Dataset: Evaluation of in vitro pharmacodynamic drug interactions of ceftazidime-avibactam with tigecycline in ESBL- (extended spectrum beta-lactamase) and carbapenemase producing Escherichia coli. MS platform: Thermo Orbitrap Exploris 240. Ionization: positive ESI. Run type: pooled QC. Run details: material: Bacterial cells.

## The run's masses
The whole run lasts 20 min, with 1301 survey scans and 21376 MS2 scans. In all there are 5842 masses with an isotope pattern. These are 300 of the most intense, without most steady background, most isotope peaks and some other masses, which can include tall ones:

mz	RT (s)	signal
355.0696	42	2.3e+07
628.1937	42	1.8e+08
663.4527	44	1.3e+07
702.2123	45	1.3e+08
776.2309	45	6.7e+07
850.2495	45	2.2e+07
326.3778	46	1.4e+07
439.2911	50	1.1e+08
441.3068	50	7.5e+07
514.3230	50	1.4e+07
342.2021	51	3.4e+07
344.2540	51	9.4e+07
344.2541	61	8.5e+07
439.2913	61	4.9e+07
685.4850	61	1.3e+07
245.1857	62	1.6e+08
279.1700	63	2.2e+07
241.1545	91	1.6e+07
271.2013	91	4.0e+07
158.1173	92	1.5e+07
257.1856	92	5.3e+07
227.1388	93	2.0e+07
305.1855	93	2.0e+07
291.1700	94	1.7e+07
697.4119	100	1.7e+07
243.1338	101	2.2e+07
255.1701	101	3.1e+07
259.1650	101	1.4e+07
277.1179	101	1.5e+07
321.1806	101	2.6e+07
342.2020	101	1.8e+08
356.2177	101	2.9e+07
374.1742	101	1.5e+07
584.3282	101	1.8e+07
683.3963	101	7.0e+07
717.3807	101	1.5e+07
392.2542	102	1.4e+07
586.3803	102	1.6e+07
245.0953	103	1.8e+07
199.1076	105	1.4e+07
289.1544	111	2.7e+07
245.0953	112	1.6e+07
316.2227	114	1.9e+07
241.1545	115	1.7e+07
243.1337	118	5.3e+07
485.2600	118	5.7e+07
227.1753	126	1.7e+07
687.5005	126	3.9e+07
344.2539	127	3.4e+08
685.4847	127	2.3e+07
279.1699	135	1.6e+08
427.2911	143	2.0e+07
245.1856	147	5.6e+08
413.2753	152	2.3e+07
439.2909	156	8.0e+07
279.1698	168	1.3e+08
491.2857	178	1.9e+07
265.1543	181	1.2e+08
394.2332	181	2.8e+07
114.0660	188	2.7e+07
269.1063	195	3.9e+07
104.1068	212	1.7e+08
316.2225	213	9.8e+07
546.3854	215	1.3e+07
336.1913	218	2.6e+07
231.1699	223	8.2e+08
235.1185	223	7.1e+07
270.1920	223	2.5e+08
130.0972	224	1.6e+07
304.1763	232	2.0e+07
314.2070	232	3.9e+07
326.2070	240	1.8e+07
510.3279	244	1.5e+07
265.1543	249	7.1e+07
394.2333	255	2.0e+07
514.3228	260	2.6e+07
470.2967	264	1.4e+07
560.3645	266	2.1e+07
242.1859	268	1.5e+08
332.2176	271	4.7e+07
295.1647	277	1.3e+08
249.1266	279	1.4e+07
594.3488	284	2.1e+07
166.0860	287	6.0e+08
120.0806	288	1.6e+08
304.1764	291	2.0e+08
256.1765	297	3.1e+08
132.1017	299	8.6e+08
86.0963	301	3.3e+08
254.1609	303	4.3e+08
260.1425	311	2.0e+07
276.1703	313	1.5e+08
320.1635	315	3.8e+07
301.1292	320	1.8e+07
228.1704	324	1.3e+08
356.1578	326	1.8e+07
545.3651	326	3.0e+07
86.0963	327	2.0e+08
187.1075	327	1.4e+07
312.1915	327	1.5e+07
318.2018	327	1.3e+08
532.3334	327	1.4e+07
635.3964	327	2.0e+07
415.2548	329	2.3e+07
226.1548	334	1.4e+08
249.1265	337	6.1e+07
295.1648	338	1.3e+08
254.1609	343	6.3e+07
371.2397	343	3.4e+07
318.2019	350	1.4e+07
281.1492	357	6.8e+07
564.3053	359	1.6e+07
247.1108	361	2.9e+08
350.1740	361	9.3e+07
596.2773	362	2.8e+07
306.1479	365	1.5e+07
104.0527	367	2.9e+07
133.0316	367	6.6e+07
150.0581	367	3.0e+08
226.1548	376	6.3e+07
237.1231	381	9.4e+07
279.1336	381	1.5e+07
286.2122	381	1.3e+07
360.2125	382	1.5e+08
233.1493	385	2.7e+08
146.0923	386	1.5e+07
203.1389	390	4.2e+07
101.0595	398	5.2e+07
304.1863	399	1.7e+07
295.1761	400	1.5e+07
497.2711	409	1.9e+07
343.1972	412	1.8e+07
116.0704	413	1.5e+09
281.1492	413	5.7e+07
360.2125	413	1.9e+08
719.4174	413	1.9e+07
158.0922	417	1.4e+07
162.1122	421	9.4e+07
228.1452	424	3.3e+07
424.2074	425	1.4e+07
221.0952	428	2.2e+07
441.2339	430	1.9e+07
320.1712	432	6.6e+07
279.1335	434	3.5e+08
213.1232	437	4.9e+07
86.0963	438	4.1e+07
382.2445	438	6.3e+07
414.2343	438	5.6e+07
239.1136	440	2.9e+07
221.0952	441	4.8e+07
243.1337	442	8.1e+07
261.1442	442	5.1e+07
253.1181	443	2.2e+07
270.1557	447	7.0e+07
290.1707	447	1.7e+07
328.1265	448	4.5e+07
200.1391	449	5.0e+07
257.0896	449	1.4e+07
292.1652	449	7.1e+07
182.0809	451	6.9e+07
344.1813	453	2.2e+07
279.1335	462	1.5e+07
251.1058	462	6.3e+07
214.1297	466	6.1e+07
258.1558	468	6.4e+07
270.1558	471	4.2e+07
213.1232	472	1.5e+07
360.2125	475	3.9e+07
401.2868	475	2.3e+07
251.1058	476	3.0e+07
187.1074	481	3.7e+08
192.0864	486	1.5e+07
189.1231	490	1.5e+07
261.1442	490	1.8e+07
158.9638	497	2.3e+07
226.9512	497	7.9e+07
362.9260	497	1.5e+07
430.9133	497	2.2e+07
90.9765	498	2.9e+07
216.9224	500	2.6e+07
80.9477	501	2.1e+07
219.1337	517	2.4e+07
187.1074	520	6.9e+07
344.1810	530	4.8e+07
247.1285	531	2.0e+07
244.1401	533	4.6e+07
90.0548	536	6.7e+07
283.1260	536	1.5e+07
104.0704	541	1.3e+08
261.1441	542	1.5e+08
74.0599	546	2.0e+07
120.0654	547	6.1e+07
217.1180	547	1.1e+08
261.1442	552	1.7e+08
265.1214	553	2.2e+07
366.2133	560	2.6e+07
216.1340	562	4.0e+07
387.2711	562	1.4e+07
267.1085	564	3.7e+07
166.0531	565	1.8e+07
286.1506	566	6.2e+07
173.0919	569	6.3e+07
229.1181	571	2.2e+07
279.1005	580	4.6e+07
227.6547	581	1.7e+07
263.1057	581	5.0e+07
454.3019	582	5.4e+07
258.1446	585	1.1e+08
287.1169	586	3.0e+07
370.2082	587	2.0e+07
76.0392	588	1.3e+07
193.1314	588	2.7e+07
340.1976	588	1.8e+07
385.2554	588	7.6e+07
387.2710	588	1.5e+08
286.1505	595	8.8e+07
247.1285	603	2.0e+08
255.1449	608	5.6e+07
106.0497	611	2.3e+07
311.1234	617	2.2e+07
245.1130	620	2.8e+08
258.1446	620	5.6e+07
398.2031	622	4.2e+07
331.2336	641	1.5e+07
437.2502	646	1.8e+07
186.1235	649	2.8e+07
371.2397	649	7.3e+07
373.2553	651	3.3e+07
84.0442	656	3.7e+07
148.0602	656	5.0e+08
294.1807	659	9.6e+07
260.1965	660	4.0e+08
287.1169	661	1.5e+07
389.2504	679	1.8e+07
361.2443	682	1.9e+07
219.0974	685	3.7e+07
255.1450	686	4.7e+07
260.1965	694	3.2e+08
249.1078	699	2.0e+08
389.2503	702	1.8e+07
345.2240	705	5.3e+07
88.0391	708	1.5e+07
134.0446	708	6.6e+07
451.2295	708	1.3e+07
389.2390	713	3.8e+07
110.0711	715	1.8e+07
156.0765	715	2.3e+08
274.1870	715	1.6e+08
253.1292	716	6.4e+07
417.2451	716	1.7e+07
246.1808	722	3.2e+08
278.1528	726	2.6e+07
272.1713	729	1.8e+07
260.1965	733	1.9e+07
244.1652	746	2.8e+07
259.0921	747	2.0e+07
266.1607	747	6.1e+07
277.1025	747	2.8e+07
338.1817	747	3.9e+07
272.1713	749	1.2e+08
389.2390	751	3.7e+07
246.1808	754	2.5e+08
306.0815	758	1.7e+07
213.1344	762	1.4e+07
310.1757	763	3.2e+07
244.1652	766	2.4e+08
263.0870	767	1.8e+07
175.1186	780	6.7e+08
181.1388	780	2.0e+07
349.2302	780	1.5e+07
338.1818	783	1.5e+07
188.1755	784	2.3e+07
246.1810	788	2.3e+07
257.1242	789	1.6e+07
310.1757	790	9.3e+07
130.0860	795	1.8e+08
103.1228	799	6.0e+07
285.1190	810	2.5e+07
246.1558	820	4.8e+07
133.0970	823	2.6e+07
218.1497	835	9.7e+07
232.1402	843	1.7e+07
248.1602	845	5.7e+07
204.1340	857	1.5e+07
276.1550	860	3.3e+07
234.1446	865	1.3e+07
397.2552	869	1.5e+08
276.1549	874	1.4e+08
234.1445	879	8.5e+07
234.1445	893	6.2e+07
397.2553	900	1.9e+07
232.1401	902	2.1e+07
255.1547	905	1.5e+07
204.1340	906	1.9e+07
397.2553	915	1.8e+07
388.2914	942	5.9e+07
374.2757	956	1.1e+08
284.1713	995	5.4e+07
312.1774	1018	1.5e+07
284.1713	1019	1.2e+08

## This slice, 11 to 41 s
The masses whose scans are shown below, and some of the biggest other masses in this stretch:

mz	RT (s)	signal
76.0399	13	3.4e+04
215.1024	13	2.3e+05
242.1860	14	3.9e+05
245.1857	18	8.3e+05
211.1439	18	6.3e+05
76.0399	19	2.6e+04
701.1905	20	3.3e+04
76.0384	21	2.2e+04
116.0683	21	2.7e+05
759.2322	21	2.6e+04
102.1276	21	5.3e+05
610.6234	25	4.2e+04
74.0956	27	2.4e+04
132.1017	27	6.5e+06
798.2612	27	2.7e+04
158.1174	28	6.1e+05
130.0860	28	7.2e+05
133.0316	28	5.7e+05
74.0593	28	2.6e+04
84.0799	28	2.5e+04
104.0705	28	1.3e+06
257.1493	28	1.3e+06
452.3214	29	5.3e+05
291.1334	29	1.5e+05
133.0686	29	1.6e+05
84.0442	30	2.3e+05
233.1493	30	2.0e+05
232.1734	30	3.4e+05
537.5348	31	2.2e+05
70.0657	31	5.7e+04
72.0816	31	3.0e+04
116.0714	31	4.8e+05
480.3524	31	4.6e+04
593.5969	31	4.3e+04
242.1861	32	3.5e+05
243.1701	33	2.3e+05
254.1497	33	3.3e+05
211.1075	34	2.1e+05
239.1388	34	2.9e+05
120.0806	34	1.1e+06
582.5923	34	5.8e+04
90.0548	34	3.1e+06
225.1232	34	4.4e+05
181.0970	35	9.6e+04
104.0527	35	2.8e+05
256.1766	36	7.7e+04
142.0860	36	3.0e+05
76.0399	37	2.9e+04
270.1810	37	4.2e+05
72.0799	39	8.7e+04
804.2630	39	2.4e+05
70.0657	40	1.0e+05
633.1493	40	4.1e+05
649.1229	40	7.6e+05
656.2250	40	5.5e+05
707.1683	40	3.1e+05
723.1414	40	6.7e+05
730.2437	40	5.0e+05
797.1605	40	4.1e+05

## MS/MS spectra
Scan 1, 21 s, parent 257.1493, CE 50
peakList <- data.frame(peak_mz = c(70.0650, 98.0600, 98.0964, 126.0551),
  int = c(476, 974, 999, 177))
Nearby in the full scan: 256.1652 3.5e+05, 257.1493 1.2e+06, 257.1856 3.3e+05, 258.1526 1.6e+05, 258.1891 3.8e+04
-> Likely formula C12H20N2O4 ([M+H]+, ion C12H21N2O4+). Likely class: Carboxylic acids and derivatives.

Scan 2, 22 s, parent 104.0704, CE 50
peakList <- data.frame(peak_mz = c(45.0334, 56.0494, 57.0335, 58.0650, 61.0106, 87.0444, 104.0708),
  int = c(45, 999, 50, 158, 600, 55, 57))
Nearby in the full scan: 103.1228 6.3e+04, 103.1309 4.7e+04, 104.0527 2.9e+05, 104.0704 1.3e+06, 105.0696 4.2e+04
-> Mass differences fit CH2O2 to 58.0650. Likely formula C4H9NO2 ([M+H]+, ion C4H10NO2+).
Possible structures for C4H9NO2 [M+H]+ (probability):
(3-aminooxetan-3-yl)methanol, NC1(CO)COC1, p=0.11
other, p=0.89

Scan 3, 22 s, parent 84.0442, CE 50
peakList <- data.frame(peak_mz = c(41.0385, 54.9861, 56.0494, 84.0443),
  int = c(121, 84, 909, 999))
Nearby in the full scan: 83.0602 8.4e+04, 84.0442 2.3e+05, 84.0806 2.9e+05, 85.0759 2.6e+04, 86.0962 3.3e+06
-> Mass differences fit CO to 56.0494. Likely formula C4H5NO ([M+H]+, ion C4H6NO+). The spectrum may be mixed.

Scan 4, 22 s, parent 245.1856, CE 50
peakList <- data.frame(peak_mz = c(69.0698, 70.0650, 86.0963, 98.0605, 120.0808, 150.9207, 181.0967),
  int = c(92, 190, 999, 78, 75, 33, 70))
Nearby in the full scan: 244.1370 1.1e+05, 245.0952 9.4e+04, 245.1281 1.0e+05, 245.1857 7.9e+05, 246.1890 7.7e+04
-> Tentatively H-Leu-Ile-OH, CCC(C)C(NC(=O)C(N)CC(C)C)C(=O)O or a related isomer (C12H24N2O3, [M+H]+). Likely class: Carboxylic acids and derivatives.

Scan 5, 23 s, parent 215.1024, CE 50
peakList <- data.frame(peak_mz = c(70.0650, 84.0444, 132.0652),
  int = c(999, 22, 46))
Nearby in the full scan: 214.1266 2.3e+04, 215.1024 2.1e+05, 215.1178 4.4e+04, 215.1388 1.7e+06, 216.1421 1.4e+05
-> Likely formula C9H14N2O4 ([M+H]+, ion C9H15N2O4+). Likely class: Carboxylic acids and derivatives. The spectrum may be mixed.

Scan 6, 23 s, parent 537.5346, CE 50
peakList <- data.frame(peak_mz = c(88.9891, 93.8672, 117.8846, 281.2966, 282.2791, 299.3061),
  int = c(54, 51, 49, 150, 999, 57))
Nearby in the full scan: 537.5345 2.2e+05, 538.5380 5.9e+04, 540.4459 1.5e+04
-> Assigned ions: 299.3061 C18H39N2O+, 282.2791 C18H36NO+. Tentatively N-[2-(hexadecanoylamino)ethyl]hexadecanamide, CCCCCCCCCCCCCCCC(=O)NCCNC(=O)CCCCCCCCCCCCCCC or a related isomer (C34H68N2O2, [M+H]+). Likely class: Fatty Acyls.
Possible structures for C34H68N2O2 [M+H]+ (probability):
N-[2-(hexadecanoylamino)ethyl]hexadecanamide, CCCCCCCCCCCCCCCC(=O)NCCNC(=O)CCCCCCCCCCCCCCC, p=0.42
2-hexyl-N-[2-(2-hexyldecanoylamino)ethyl]decanamide, CCCCCCCCC(CCCCCC)C(=O)NCCNC(=O)C(CCCCCC)CCCCCCCC, p=0.04
other, p=0.54

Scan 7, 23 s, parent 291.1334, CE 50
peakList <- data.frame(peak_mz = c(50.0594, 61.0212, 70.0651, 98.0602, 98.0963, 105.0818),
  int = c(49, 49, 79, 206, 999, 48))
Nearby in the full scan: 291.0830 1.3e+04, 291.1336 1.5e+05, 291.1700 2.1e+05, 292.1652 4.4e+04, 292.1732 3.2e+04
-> Fragment formulas: 98.0963 C6H12N+, 98.0602 C5H8NO+, 70.0651 C4H8N+. Likely formula C15H18N2O4 ([M+H]+, ion C15H19N2O4+). The spectrum may be mixed.

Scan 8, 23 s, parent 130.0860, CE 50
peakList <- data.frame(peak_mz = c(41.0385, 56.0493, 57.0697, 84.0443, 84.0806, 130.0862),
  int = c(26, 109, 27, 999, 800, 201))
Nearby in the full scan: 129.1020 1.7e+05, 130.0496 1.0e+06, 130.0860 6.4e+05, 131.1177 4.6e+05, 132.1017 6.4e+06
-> Mass differences fit CH2O2 to 84.0806, C2H6O to 84.0443. [M+H]+ of C6H11NO2; best candidate, uncertain: Pipecolic acid, O=C(O)C1CCCCN1. Likely class: Carboxylic acids and derivatives. The spectrum may be mixed.
Possible structures for C6H11NO2 [M+H]+ (probability):
Pipecolic acid, O=C(O)C1CCCCN1, p=0.70
other, p=0.30

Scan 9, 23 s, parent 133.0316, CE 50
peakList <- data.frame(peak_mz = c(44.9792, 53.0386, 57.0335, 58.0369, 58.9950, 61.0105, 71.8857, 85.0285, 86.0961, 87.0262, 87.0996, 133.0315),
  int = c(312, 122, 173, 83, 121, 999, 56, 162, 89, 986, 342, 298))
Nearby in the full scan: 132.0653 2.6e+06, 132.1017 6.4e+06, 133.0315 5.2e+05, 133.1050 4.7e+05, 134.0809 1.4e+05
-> Mass differences fit CH2O2 to 87.0262. Likely formula C5H8O2S ([M+H]+, ion C5H9O2S+). The spectrum may be mixed.
Possible structures for C5H8O2S [M+H]+ (probability):
3-methylsulfanyloxolan-2-one, CSC1CCOC1=O, p=0.19
other, p=0.81

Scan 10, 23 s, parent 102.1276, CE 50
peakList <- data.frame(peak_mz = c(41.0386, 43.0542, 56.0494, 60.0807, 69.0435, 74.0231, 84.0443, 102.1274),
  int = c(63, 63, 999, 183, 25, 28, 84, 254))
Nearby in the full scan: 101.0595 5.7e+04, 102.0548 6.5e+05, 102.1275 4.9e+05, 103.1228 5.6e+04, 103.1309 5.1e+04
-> Assigned ions: 60.0807 C3H10N+, 43.0542 C3H7+, 41.0386 C3H5+. Likely formula C6H15N ([M+H]+, ion C6H16N+). The spectrum may be mixed.

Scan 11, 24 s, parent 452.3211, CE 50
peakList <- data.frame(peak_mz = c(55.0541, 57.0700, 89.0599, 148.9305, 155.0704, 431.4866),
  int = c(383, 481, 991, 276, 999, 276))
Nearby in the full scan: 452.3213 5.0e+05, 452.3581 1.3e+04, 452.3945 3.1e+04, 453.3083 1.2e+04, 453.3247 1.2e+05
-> Fragments: 155.0704 C8H11O3+, 89.0599 C4H9O2+, 57.0700 C4H9+, 55.0541 C4H7+. Likely Bis[2-(2-butoxyethoxy)ethyl] hexandioate, CCCCOCCOCCOC(=O)CCCCC(=O)OCCOCCOCCCC or a close isomer (C22H42O8, [M+NH4]+).
Possible structures for C22H42O8 [M+NH4]+ (probability):
Bis[2-(2-butoxyethoxy)ethyl] hexandioate, CCCCOCCOCCOC(=O)CCCCC(=O)OCCOCCOCCCC, p=0.28
other, p=0.72

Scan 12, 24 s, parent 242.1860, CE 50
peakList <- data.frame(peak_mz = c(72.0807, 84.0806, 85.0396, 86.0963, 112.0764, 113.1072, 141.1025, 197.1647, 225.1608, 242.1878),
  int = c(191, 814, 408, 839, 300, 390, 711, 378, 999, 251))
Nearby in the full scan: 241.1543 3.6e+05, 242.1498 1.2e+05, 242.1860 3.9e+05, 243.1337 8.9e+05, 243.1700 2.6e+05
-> Mass differences fit CH3NO to 197.1647. Assigned ions: 141.1025 C7H13N2O+, 86.0963 C5H12N+, 85.0396 C3H5N2O+, 84.0806 C5H10N+. Likely formula C12H23N3O2 ([M+H]+, ion C12H24N3O2+).
Possible structures for C12H23N3O2 [M+H]+ (probability):
3-(4-aminobutyl)-6-(2-methylpropyl)piperazine-2,5-dione, CC(C)CC1NC(=O)C(CCCCN)NC1=O, p=0.34
3-(4-aminobutyl)-6-[(2S)-butan-2-yl]piperazine-2,5-dione, CCC(C)C1NC(=O)C(CCCCN)NC1=O (in silico), p=0.12
other, p=0.54

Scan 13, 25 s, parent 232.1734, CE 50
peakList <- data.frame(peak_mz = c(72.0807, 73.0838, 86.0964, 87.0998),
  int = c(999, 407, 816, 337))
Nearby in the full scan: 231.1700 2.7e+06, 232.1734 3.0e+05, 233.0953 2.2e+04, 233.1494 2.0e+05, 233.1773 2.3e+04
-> Tentatively ValylIsoleucine, CCC(C)C(NC(=O)C(N)C(C)C)C(=O)O or a related isomer (C11H22N2O3, [M+H]+). Likely class: Carboxylic acids and derivatives. The selected precursor is its M+1 isotope peak.

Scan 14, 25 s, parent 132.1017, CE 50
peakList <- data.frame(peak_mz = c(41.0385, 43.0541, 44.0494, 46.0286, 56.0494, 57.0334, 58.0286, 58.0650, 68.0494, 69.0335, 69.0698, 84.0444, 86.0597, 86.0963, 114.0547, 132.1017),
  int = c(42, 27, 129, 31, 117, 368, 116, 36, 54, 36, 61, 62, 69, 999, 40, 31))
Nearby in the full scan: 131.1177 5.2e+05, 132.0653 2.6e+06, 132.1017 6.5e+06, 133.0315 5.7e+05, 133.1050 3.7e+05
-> Mass differences fit CH2O2 to 86.0963. Likely Leucine, CC(C)CC(N)C(=O)O or a close isomer (C6H13NO2, [M+H]+). Likely class: Carboxylic acids and derivatives.

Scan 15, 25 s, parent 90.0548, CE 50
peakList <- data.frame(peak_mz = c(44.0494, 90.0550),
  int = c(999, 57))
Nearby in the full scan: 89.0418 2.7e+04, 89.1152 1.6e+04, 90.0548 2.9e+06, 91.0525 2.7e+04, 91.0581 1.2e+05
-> Mass differences fit CH2O2 to 44.0494. Tentatively Sarcosine, CNCC(=O)O or a related isomer (C3H7NO2, [M+H]+).
Possible structures for C3H7NO2 [M+H]+ (probability):
Sarcosine, CNCC(=O)O, p=0.37
other, p=0.63

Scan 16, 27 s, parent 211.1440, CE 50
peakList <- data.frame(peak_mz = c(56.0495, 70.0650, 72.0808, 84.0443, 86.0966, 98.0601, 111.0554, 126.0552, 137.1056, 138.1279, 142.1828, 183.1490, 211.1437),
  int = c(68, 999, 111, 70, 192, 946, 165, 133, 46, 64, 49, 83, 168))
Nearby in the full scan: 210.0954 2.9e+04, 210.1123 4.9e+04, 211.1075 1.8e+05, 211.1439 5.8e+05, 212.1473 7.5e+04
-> Ion formula C11H19N2O2+; adduct and structure open. Likely class: Carboxylic acids and derivatives.

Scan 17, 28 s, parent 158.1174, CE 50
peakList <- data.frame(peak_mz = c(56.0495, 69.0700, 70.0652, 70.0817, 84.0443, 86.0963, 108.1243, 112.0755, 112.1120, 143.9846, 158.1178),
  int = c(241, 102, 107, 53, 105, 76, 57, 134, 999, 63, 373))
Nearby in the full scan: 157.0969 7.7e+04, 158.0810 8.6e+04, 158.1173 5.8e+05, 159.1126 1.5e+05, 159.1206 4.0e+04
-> Likely formula C8H15NO2 ([M+H]+, ion C8H16NO2+). Likely class: Carboxylic acids and derivatives.
Possible structures for C8H15NO2 [M+H]+ (probability):
2-(ethenylamino)-4-methylpentanoic acid, C=CNC(CC(C)C)C(=O)O, p=0.15
2-methyl-4-(2-methylpropyl)-1,3-oxazolidin-5-one, CC(C)CC1NC(C)OC1=O, p=0.09
2-(pentylideneamino)propanoic acid, CCCCC=NC(C)C(=O)O, p=0.06
C=CNC(C(=O)O)C(C)CC (in silico), p=0.05
other, p=0.65

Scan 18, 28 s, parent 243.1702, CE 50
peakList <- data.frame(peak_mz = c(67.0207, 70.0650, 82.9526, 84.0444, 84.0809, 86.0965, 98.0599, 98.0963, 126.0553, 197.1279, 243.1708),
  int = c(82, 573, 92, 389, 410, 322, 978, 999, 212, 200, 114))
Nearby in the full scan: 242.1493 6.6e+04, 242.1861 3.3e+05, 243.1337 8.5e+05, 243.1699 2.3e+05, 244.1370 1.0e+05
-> Ion formula C12H23N2O3+; adduct and structure open.

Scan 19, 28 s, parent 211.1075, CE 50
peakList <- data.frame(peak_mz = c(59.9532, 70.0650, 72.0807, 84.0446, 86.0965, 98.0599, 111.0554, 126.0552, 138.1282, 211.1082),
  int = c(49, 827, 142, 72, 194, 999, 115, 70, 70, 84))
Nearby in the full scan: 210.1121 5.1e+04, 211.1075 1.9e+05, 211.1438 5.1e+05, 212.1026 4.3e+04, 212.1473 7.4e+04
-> Ion formula C10H15N2O3+; adduct and structure open.
Possible structures for C10H14N2O3 [M+H]+ (probability):
Cyclic-Pro-hyp, O=C1C2CC(O)CN2C(=O)C2CCCN12, p=0.10
other, p=0.90

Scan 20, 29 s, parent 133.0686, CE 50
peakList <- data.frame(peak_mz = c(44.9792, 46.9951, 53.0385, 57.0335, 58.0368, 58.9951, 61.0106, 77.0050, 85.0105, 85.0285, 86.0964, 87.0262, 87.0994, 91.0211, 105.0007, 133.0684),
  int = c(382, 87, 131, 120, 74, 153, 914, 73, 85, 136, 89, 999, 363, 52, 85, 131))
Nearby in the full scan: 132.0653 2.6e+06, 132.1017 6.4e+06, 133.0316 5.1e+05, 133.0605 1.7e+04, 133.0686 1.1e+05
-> Mass differences fit C2H6O to 87.0262. Ion formula C5H10NO3+; adduct and structure open. The selected precursor is its M+1 isotope peak. The spectrum may be mixed.

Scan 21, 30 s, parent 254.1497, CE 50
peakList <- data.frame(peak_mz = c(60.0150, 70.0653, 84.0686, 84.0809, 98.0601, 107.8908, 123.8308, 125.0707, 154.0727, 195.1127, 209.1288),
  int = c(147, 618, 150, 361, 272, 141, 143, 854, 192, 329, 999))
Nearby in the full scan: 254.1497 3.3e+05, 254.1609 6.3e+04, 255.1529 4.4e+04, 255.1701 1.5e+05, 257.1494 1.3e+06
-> Ion formula C12H20N3O3+; adduct and structure open. Likely class: Carboxylic acids and derivatives.

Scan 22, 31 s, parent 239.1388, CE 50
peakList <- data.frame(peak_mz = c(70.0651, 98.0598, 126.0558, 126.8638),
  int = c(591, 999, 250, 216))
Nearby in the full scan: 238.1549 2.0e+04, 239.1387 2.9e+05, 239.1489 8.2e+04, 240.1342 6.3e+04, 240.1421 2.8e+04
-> Ion formula C12H19N2O3+; adduct and structure open.
Possible structures for C12H18N2O3 [M+H]+ (probability):
O=C1CCCN1CC(=O)N1CC(O)(C2CC2)C1, p=0.14
other, p=0.86

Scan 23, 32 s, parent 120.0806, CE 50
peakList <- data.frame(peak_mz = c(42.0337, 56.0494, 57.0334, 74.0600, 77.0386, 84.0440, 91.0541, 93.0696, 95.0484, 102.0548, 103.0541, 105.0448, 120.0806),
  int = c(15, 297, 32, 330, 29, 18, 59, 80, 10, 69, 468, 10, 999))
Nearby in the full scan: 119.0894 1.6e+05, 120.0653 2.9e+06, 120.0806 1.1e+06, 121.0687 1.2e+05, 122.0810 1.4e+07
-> Ion formula C8H10N+; adduct and structure open. May be an in-source fragment.

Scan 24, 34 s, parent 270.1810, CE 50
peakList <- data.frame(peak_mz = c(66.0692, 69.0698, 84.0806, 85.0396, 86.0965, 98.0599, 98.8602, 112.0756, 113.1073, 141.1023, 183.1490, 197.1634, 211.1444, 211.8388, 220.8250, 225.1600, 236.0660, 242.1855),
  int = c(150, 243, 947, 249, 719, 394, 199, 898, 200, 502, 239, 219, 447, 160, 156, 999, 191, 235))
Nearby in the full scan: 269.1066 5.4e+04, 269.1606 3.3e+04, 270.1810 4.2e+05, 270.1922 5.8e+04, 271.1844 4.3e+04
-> Ion formula C13H24N3O3+; adduct and structure open. Likely class: Carboxylic acids and derivatives.

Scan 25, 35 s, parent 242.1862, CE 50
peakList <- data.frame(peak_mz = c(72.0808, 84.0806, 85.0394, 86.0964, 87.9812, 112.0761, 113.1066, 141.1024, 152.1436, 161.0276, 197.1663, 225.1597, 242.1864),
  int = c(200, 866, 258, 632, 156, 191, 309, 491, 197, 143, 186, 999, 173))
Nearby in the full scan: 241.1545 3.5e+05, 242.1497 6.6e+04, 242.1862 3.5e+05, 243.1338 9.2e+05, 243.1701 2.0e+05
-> Ion formula C12H24N3O2+; adduct and structure open.

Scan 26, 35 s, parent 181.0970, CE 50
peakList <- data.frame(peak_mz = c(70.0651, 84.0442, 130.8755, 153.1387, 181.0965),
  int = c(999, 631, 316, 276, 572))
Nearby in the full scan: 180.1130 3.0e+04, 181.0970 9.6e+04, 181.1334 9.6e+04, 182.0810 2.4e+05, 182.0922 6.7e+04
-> Assigned product ions: 84.0442 C4H6NO+, 70.0651 C4H8N+. Ion formula C9H13N2O2+; adduct and structure open.

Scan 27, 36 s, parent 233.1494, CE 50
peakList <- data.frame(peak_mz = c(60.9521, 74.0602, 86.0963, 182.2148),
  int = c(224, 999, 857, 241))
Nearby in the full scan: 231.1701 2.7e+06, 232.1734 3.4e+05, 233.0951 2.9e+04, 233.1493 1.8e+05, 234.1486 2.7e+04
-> Assigned product ions: 86.0963 C5H12N+, 74.0602 C3H8NO+. Likely formula C10H20N2O4 ([M+H]+, ion C10H21N2O4+). Likely class: Carboxylic acids and derivatives.

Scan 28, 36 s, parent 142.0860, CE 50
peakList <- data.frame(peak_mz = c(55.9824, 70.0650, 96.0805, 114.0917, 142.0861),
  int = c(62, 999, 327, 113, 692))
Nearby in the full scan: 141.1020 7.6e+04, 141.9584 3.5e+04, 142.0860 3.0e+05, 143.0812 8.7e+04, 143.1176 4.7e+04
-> Ion formula C7H12NO2+; adduct and structure open.

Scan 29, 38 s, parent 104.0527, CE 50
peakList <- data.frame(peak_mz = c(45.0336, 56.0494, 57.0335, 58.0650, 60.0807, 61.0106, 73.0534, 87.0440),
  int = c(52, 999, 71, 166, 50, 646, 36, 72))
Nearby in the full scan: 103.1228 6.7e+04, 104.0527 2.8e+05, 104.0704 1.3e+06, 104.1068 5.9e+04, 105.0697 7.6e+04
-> Ion formula C4H10NS+; adduct and structure open. May be an in-source fragment.

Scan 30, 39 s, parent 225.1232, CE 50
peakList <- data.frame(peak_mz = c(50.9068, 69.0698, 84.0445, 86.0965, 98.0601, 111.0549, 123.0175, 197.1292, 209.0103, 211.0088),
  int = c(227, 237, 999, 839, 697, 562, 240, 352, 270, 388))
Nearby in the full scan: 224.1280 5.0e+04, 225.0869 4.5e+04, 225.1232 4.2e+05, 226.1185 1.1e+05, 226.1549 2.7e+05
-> Assigned ions: 111.0549 C5H7N2O+, 98.0601 C5H8NO+, 86.0965 C5H12N+, 84.0445 C4H6NO+. Ion formula C11H17N2O3+; adduct and structure open.

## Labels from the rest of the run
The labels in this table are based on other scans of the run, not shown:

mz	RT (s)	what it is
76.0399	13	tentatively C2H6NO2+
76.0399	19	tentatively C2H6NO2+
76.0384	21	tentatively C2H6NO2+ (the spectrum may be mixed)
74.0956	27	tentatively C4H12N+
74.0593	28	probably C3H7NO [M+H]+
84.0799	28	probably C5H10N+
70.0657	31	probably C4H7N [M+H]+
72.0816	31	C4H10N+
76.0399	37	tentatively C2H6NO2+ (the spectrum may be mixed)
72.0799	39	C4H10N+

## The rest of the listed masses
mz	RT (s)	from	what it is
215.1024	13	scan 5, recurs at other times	probably C9H14N2O4 [M+H]+ (the spectrum may be mixed) (perhaps background, or a peak's tail)
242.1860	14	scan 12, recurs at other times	probably C12H23N3O2 [M+H]+ (perhaps background, or a peak's tail)
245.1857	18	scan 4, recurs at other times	tentatively H-Leu-Ile-OH or an isomer, C12H24N2O3 [M+H]+ (perhaps background, or a peak's tail)
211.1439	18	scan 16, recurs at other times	C11H19N2O2+ (perhaps background, or a peak's tail)
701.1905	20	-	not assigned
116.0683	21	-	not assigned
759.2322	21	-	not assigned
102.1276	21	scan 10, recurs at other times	probably C6H15N [M+H]+ (the spectrum may be mixed) (perhaps background, or a peak's tail)
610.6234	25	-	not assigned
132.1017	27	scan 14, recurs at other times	likely Leucine or an isomer, C6H13NO2 [M+H]+ (perhaps background, or a peak's tail)
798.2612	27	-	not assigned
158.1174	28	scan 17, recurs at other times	probably C8H15NO2 [M+H]+ (perhaps background, or a peak's tail)
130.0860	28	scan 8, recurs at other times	tentatively Pipecolic acid, C6H11NO2 [M+H]+ (the spectrum may be mixed) (perhaps background, or a peak's tail)
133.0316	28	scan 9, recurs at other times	probably C5H8O2S [M+H]+ (the spectrum may be mixed) (perhaps background, or a peak's tail)
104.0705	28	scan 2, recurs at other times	probably C4H9NO2 [M+H]+ (perhaps background, or a peak's tail)
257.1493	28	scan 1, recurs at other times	probably C12H20N2O4 [M+H]+ (perhaps background, or a peak's tail)
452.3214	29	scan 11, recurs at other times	likely Bis[2-(2-butoxyethoxy)ethyl] hexandioate or an isomer, C22H42O8 [M+NH4]+, usually a lab contaminant (perhaps background, or a peak's tail)
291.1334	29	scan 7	probably C15H18N2O4 [M+H]+ (the spectrum may be mixed)
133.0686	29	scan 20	perhaps an isotope peak of C5H10NO3+
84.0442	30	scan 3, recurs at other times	probably C4H5NO [M+H]+ (the spectrum may be mixed) (perhaps background, or a peak's tail)
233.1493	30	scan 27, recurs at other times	probably C10H20N2O4 [M+H]+ (perhaps background, or a peak's tail)
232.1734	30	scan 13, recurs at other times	perhaps an isotope peak of C11H23N2O3+ (perhaps background, or a peak's tail)
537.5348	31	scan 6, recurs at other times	tentatively N-[2-(hexadecanoylamino)ethyl]hexadecanamide or an isomer, C34H68N2O2 [M+H]+, usually a lab contaminant (perhaps background, or a peak's tail)
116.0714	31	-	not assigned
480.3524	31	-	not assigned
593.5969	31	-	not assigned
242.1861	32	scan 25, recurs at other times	C12H24N3O2+ (perhaps background, or a peak's tail)
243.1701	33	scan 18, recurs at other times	C12H23N2O3+ (perhaps background, or a peak's tail)
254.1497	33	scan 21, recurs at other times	C12H20N3O3+ (perhaps background, or a peak's tail)
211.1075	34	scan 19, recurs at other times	C10H15N2O3+ (perhaps background, or a peak's tail)
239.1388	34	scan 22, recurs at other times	C12H19N2O3+ (perhaps background, or a peak's tail)
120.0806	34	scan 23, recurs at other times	C8H10N+ (perhaps background, or a peak's tail)
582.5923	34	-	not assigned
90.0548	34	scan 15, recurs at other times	tentatively Sarcosine or an isomer, C3H7NO2 [M+H]+ (perhaps background, or a peak's tail)
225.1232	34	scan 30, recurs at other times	C11H17N2O3+ (perhaps background, or a peak's tail)
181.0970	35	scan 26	C9H13N2O2+
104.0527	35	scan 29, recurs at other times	C4H10NS+ (perhaps background, or a peak's tail)
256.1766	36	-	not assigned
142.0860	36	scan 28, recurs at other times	C7H12NO2+ (perhaps background, or a peak's tail)
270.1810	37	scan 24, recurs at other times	C13H24N3O3+ (perhaps background, or a peak's tail)
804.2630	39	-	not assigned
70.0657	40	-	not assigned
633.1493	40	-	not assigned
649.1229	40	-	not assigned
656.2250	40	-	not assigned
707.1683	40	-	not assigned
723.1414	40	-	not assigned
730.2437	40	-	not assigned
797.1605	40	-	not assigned